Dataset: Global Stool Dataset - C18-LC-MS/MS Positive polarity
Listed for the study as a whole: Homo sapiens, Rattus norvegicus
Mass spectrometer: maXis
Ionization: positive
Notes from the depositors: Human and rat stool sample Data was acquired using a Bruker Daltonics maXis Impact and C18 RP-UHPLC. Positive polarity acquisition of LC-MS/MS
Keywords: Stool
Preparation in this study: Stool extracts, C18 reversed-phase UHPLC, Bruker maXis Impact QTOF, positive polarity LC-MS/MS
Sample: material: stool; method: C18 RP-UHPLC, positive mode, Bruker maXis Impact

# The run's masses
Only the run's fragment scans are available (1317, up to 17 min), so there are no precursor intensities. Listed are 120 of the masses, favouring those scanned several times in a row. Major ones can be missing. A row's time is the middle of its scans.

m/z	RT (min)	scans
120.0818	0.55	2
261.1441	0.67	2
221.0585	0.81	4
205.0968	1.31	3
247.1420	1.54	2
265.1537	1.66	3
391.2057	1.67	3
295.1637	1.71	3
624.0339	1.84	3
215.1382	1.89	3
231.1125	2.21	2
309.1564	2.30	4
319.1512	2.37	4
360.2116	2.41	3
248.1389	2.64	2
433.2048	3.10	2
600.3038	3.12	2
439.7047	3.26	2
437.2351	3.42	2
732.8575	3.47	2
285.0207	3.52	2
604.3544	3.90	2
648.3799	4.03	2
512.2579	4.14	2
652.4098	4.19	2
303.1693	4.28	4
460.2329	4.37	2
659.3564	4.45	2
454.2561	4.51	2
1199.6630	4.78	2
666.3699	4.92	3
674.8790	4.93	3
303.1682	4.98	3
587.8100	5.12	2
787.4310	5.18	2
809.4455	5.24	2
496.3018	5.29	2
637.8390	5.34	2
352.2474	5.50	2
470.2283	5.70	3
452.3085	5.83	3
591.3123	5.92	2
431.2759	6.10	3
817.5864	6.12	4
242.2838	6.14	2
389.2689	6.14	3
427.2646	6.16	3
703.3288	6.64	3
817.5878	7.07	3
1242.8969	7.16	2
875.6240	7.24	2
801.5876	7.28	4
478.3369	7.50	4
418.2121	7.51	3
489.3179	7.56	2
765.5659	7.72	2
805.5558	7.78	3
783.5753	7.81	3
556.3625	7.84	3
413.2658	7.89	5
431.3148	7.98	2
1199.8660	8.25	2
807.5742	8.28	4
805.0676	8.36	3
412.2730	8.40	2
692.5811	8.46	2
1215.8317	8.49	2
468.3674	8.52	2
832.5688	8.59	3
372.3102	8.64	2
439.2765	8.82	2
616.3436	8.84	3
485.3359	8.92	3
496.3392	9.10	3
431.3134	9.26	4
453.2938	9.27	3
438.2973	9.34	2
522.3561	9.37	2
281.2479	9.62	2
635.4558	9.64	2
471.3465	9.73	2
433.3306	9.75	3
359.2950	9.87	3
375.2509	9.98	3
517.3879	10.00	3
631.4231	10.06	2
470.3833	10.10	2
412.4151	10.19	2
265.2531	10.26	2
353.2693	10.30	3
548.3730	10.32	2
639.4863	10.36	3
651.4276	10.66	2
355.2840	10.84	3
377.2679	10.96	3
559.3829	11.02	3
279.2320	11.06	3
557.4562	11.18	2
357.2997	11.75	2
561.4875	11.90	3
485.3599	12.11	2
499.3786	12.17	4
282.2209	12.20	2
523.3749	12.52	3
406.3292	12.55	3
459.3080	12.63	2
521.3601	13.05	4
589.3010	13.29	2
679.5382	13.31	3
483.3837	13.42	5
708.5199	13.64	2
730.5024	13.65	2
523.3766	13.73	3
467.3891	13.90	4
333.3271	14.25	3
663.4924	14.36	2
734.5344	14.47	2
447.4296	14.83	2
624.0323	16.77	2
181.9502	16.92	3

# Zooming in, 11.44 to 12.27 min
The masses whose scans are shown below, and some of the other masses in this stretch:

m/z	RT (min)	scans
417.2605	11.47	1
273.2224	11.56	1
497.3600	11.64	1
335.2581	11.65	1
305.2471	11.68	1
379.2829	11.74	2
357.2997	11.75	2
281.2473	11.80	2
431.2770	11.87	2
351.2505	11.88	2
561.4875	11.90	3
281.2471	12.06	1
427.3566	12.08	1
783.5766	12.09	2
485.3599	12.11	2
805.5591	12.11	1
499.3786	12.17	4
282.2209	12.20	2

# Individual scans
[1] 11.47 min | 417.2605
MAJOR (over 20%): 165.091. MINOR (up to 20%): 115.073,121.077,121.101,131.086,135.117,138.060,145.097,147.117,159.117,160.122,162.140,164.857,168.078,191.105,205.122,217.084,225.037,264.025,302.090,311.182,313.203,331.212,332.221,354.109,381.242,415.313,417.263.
Fragments with one fitting formula: 165.091 C10H13O2+, 159.117 C12H15+, 147.117 C11H15+, 135.117 C10H15+, 121.101 C9H13+. No formula scored well. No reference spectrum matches.

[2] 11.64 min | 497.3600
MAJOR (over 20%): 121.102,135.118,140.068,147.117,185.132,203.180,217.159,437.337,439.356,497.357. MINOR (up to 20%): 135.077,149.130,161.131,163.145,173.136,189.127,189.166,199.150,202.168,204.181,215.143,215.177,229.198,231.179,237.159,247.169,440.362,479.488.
Losses from the precursor: C2H4O2 to 437.337. No formula scored well. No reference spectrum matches.

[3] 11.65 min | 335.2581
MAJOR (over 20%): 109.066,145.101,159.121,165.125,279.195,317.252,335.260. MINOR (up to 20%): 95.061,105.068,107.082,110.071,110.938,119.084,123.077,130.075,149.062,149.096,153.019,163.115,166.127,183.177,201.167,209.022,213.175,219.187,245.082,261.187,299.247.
Best ion formula, uncertain: C21H35O3+. Much of the strong signal is not assigned to this ion.

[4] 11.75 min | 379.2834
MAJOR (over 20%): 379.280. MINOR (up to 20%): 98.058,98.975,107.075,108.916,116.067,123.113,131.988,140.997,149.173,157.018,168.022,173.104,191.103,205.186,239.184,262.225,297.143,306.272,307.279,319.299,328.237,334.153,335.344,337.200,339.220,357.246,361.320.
Ion formula C21H40NaO4+; adduct and structure open. This ion alone may not settle the call.

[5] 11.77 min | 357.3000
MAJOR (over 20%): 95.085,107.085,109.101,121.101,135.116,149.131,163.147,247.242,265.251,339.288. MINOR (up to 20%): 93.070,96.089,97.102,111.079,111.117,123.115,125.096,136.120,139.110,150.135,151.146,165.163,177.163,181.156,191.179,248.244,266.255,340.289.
[M+H]+ of C21H40O4. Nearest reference: MG 18:1; the fit is partial.
Peaks:
- m/z 93.070 C7H9+
- m/z 95.085 C7H11+
- m/z 107.085 C8H11+
- m/z 109.101 C8H13+
- m/z 111.079 C7H11O+
- m/z 111.117 C8H15+
- m/z 121.101 C9H13+
- m/z 125.096 C8H13O+
- m/z 135.116 C10H15+
- m/z 149.131 C11H17+
- m/z 163.147 C12H19+
- m/z 165.163 C12H21+ (loss of C9H20O4)
- m/z 177.163 C13H21+
- m/z 191.179 C14H23+
- m/z 247.242 C18H31+
- m/z 265.251 C18H33O+ (loss of C3H8O3)
- m/z 339.288 C21H39O3+ (loss of H2O)

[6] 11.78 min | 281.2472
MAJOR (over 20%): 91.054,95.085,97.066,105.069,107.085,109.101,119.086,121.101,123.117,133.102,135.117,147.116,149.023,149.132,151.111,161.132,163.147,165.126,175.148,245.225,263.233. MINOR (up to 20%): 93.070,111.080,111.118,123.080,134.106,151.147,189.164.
Ion formula C18H33O2+; adduct and structure open.
Peaks:
- m/z 91.054 C7H7+
- m/z 93.070 C7H9+ (loss of C11H24O2)
- m/z 95.085 C7H11+ (loss of C11H22O2)
- m/z 105.069 C8H9+
- m/z 107.085 C8H11+ (loss of C10H22O2)
- m/z 109.101 C8H13+ (loss of C10H20O2)
- m/z 111.080 C7H11O+ (loss of C11H22O)
- m/z 119.086 C9H11+
- m/z 121.101 C9H13+ (loss of C9H20O2)
- m/z 123.080 C8H11O+ (loss of C10H22O)
- m/z 123.117 C9H15+ (loss of C9H18O2)
- m/z 133.102 C10H13+
- m/z 135.117 C10H15+ (loss of C8H18O2)
- m/z 147.116 C11H15+
- m/z 149.132 C11H17+ (loss of C7H16O2)
- m/z 151.111 C10H15O+ (loss of C8H18O)
- m/z 163.147 C12H19+ (loss of C6H14O2)
- m/z 165.126 C11H17O+ (loss of C7H16O)
- m/z 245.225 C18H29+ (loss of 2 H2O)

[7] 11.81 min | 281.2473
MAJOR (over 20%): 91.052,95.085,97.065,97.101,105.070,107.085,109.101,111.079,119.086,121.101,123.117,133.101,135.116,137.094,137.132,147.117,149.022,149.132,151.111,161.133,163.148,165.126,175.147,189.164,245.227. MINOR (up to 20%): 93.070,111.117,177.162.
Ion formula C18H33O2+; adduct and structure open. A better scan would help confirm this.
Peaks:
- m/z 93.070 C7H9+ (loss of C11H24O2)
- m/z 95.085 C7H11+ (loss of C11H22O2)
- m/z 97.065 C6H9O+ (loss of C12H24O)
- m/z 97.101 C7H13+ (loss of C11H20O2)
- m/z 105.070 C8H9+
- m/z 107.085 C8H11+ (loss of C10H22O2)
- m/z 109.101 C8H13+ (loss of C10H20O2)
- m/z 111.079 C7H11O+ (loss of C11H22O)
- m/z 111.117 C8H15+ (loss of C10H18O2)
- m/z 119.086 C9H11+
- m/z 121.101 C9H13+ (loss of C9H20O2)
- m/z 123.117 C9H15+ (loss of C9H18O2)
- m/z 133.101 C10H13+
- m/z 135.116 C10H15+ (loss of C8H18O2)
- m/z 137.132 C10H17+ (loss of C8H16O2)
- m/z 147.117 C11H15+
- m/z 149.132 C11H17+ (loss of C7H16O2)
- m/z 151.111 C10H15O+ (loss of C8H18O)
- m/z 163.148 C12H19+ (loss of C6H14O2)
- m/z 165.126 C11H17O+ (loss of C7H16O)
- m/z 245.227 C18H29+ (loss of 2 H2O)

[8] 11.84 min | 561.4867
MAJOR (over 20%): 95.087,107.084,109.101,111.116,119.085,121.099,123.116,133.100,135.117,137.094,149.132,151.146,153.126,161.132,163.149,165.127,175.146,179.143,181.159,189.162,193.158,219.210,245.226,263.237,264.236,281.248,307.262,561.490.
Fragments with one fitting formula: 161.132 C12H17+, 149.132 C11H17+, 135.117 C10H15+, 133.100 C10H13+, 123.116 C9H15+, 119.085 C9H11+, 111.116 C8H15+, 109.101 C8H13+. No formula scored well. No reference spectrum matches.

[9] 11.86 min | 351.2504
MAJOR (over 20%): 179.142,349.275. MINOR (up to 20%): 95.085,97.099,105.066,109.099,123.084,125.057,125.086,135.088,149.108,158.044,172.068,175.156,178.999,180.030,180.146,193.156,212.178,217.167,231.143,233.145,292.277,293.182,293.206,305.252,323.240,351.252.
Fragments with one fitting formula: 105.066 C3H9N2O2+, 95.085 C7H11+. No formula scored well. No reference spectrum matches.

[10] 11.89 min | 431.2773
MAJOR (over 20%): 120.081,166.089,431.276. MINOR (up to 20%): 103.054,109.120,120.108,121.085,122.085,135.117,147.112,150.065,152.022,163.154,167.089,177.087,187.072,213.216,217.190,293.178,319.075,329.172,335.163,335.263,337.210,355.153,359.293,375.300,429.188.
Fragments with one fitting formula: 163.154 C6H19N4O+, 147.112 C6H15N2O2+, 135.117 C10H15+, 120.081 C8H10N+, 103.054 C8H7+. No formula scored well. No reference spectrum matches.

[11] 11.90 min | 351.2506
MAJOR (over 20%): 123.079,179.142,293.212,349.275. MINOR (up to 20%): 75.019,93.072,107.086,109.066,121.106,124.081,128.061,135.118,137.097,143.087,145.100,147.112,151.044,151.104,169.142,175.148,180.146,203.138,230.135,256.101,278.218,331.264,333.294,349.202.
Fragments with one fitting formula: 147.112 C6H15N2O2+. No formula scored well. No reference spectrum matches.

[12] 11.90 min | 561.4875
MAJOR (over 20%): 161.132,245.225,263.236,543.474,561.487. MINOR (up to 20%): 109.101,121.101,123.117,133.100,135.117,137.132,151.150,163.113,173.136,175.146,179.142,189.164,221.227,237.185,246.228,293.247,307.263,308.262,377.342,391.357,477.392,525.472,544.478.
Ion formula C36H65O4+; adduct and structure open.
Peaks:
- m/z 109.101 C8H13+
- m/z 121.101 C9H13+
- m/z 123.117 C9H15+
- m/z 133.100 C10H13+
- m/z 135.117 C10H15+
- m/z 137.132 C10H17+
- m/z 161.132 C12H17+
- m/z 179.142 C12H19O+
- m/z 189.164 C14H21+
- m/z 221.227 C16H29+
- m/z 237.185 C15H25O2+
- m/z 245.225 C18H29+
- m/z 263.236 C18H31O+
- m/z 293.247 C19H33O2+
- m/z 307.263 C20H35O2+
- m/z 377.342 C25H45O2+ (loss of C11H20O2)
- m/z 391.357 C26H47O2+ (loss of C10H18O2)
- m/z 477.392 C30H53O4+ (loss of C6H12)
- m/z 543.474 C36H63O3+ (loss of H2O)
- m/z 561.487 C36H65O4+ (precursor)

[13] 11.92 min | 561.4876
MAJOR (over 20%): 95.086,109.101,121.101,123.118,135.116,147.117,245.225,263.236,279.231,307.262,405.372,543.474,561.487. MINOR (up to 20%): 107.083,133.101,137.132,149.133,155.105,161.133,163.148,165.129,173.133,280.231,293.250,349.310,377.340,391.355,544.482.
Ion formula C36H65O4+; adduct and structure open.
Peaks:
- m/z 95.086 C7H11+
- m/z 109.101 C8H13+
- m/z 121.101 C9H13+
- m/z 133.101 C10H13+
- m/z 135.116 C10H15+
- m/z 137.132 C10H17+
- m/z 147.117 C11H15+
- m/z 163.148 C12H19+
- m/z 173.133 C13H17+
- m/z 245.225 C18H29+
- m/z 263.236 C18H31O+
- m/z 279.231 C18H31O2+
- m/z 307.262 C20H35O2+
- m/z 349.310 C23H41O2+
- m/z 377.340 C25H45O2+ (loss of C11H20O2)
- m/z 391.355 C26H47O2+ (loss of C10H18O2)
- m/z 405.372 C27H49O2+ (loss of C9H16O2)
- m/z 543.474 C36H63O3+ (loss of H2O)
- m/z 544.482 C36H64O3+•
- m/z 561.487 C36H65O4+ (precursor)

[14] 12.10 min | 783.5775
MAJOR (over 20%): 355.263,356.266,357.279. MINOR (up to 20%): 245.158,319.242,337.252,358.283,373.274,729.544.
[M+H]+ of C48H78O8; a weak lead is CC(CCC(=O)O)C1CCC2C3C(O)CC4CC(OC(=O)CCC(C)C5CCC6C7C(O)CC8CC(O)CCC8(C)C7CC(O)C56C)CCC4(C)C3CCC12C or something close to it.
Peaks:
- m/z 319.242 C24H31+
- m/z 337.252 C24H33O+
- m/z 355.263 C24H35O2+
- m/z 357.279 C24H37O2+
- m/z 373.274 C24H37O3+
- m/z 729.544 C48H73O5+ (loss of 3 H2O)
Possible structures for C48H78O8 [M+H]+ (probability):
- CC(CCC(=O)O)C1CCC2C3C(O)CC4CC(OC(=O)CCC(C)C5CCC6C7C(O)CC8CC(O)CCC8(C)C7CC(O)C56C)CCC4(C)C3CCC12C (29%)
- CC(CCC(=O)OC1CCC2(C)C(C1)CC(O)C1C2CC(O)C2(C)C(C(C)CCC(=O)O)CCC12)C1CCC2C3CCC4CC(O)CCC4(C)C3CC(O)C12C (12%)
- CC(CCC(=O)OC1CCC2(C)C(C1)CC(O)C1C2CC(O)C2(C)C(C(C)CCC(=O)O)CCC12)C1CCC2C3C(O)CC4CC(O)CCC4(C)C3CCC12C (7%)
- something else (52%)

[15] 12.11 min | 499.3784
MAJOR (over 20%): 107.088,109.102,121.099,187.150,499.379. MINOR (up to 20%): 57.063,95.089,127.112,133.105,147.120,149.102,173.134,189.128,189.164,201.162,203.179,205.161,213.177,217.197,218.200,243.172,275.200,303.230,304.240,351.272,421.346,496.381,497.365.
Ion formula C32H51O4+; adduct and structure open.

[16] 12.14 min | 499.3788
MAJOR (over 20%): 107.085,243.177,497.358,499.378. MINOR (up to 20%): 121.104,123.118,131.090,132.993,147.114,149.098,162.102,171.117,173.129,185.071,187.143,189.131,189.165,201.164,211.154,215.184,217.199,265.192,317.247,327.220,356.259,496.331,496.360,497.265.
Best ion formula, uncertain: C32H51O4+. Much of the strong signal is not assigned to this ion.

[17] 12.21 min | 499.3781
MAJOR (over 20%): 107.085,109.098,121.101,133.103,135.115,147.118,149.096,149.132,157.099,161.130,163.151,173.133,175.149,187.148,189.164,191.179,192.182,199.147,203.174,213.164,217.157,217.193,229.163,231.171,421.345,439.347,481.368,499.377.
Ion formula C32H51O4+; adduct and structure open.

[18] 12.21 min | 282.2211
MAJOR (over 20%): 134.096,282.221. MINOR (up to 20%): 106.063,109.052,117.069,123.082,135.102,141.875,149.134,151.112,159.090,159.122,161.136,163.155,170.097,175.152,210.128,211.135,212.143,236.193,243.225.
Likely DBDPA, CC(C)(C)c1ccc(Nc2ccc(C(C)(C)C)cc2)cc1 or a close isomer (C20H27N, [M+H]+).
Peaks:
- m/z 117.069 C9H9+ (loss of C11H19N)
- m/z 134.096 C9H12N+ (loss of C11H16)
- m/z 210.128 C15H16N+ (loss of C5H12)
- m/z 211.135 C15H17N+•
- m/z 212.143 C15H18N+ (loss of C5H10)
- m/z 282.221 C20H28N+ (precursor)
Possible structures for C20H27N [M+H]+ (probability):
- DBDPA, CC(C)(C)c1ccc(Nc2ccc(C(C)(C)C)cc2)cc1 (47%)
- N-phenyl-4-(2,4,4-trimethylpentan-2-yl)aniline, CC(C)(C)CC(C)(C)c1ccc(Nc2ccccc2)cc1 (13%)
- something else (40%)

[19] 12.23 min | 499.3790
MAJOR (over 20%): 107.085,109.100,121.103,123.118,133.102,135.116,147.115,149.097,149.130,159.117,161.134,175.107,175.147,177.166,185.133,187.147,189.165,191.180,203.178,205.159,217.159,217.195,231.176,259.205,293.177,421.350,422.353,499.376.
Ion formula C32H51O4+; adduct and structure open.
Peaks:
- m/z 107.085 C8H11+
- m/z 109.100 C8H13+
- m/z 135.116 C10H15+
- m/z 159.117 C12H15+
- m/z 175.147 C13H19+
- m/z 185.133 C14H17+
- m/z 187.147 C14H19+
- m/z 191.180 C14H23+
- m/z 203.178 C15H23+
- m/z 205.159 C14H21O+
- m/z 217.159 C15H21O+
- m/z 217.195 C16H25+
- m/z 259.205 C18H27O+
- m/z 499.376 C32H51O4+ (precursor)

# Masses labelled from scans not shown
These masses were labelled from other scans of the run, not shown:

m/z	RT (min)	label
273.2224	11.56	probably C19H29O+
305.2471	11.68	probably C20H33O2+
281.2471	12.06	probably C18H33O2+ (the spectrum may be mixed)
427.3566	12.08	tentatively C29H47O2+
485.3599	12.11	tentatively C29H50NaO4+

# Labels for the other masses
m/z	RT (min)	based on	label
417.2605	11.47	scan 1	unknown
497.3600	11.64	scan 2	unknown
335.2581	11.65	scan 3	tentatively C21H35O3+ (the spectrum may be mixed)
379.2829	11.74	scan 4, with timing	probably [M+Na]+ of the molecule that gives 357.2997 (tentatively MG 18:1 or an isomer)
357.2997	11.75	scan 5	tentatively MG 18:1 or an isomer, C21H40O4 [M+H]+
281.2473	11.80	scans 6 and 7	C18H33O2+
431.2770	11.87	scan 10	unknown
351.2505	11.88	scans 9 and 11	unknown
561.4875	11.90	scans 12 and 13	C36H65O4+
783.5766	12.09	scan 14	tentatively CC(CCC(=O)O)C1CCC2C3C(O)CC4CC(OC(=O)CCC(C)C5CCC6C7C(O)CC8CC(O)CCC8(C)C7CC(O)C56C)CCC4(C)C3CCC12C or an isomer, C48H78O8 [M+H]+
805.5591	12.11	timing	probably [M+Na]+ of the molecule that gives 783.5766 (C48H78O8)
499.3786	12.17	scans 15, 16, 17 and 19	probably C32H51O4+
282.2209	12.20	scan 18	likely DBDPA or an isomer, C20H27N [M+H]+, usually a lab contaminant

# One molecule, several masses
- At 11.75 min, 2 masses probably come from one molecule, tentatively MG 18:1 or an isomer (C21H40O4): 357.2997 [M+H]+ and 379.2829 [M+Na]+.
- At 12.09 min, 2 masses probably come from one molecule, tentatively CC(CCC(=O)O)C1CCC2C3C(O)CC4CC(OC(=O)CCC(C)C5CCC6C7C(O)CC8CC(O)CCC8(C)C7CC(O)C56C)CCC4(C)C3CCC12C or an isomer (C48H78O8): 783.5766 [M+H]+ and 805.5591 [M+Na]+.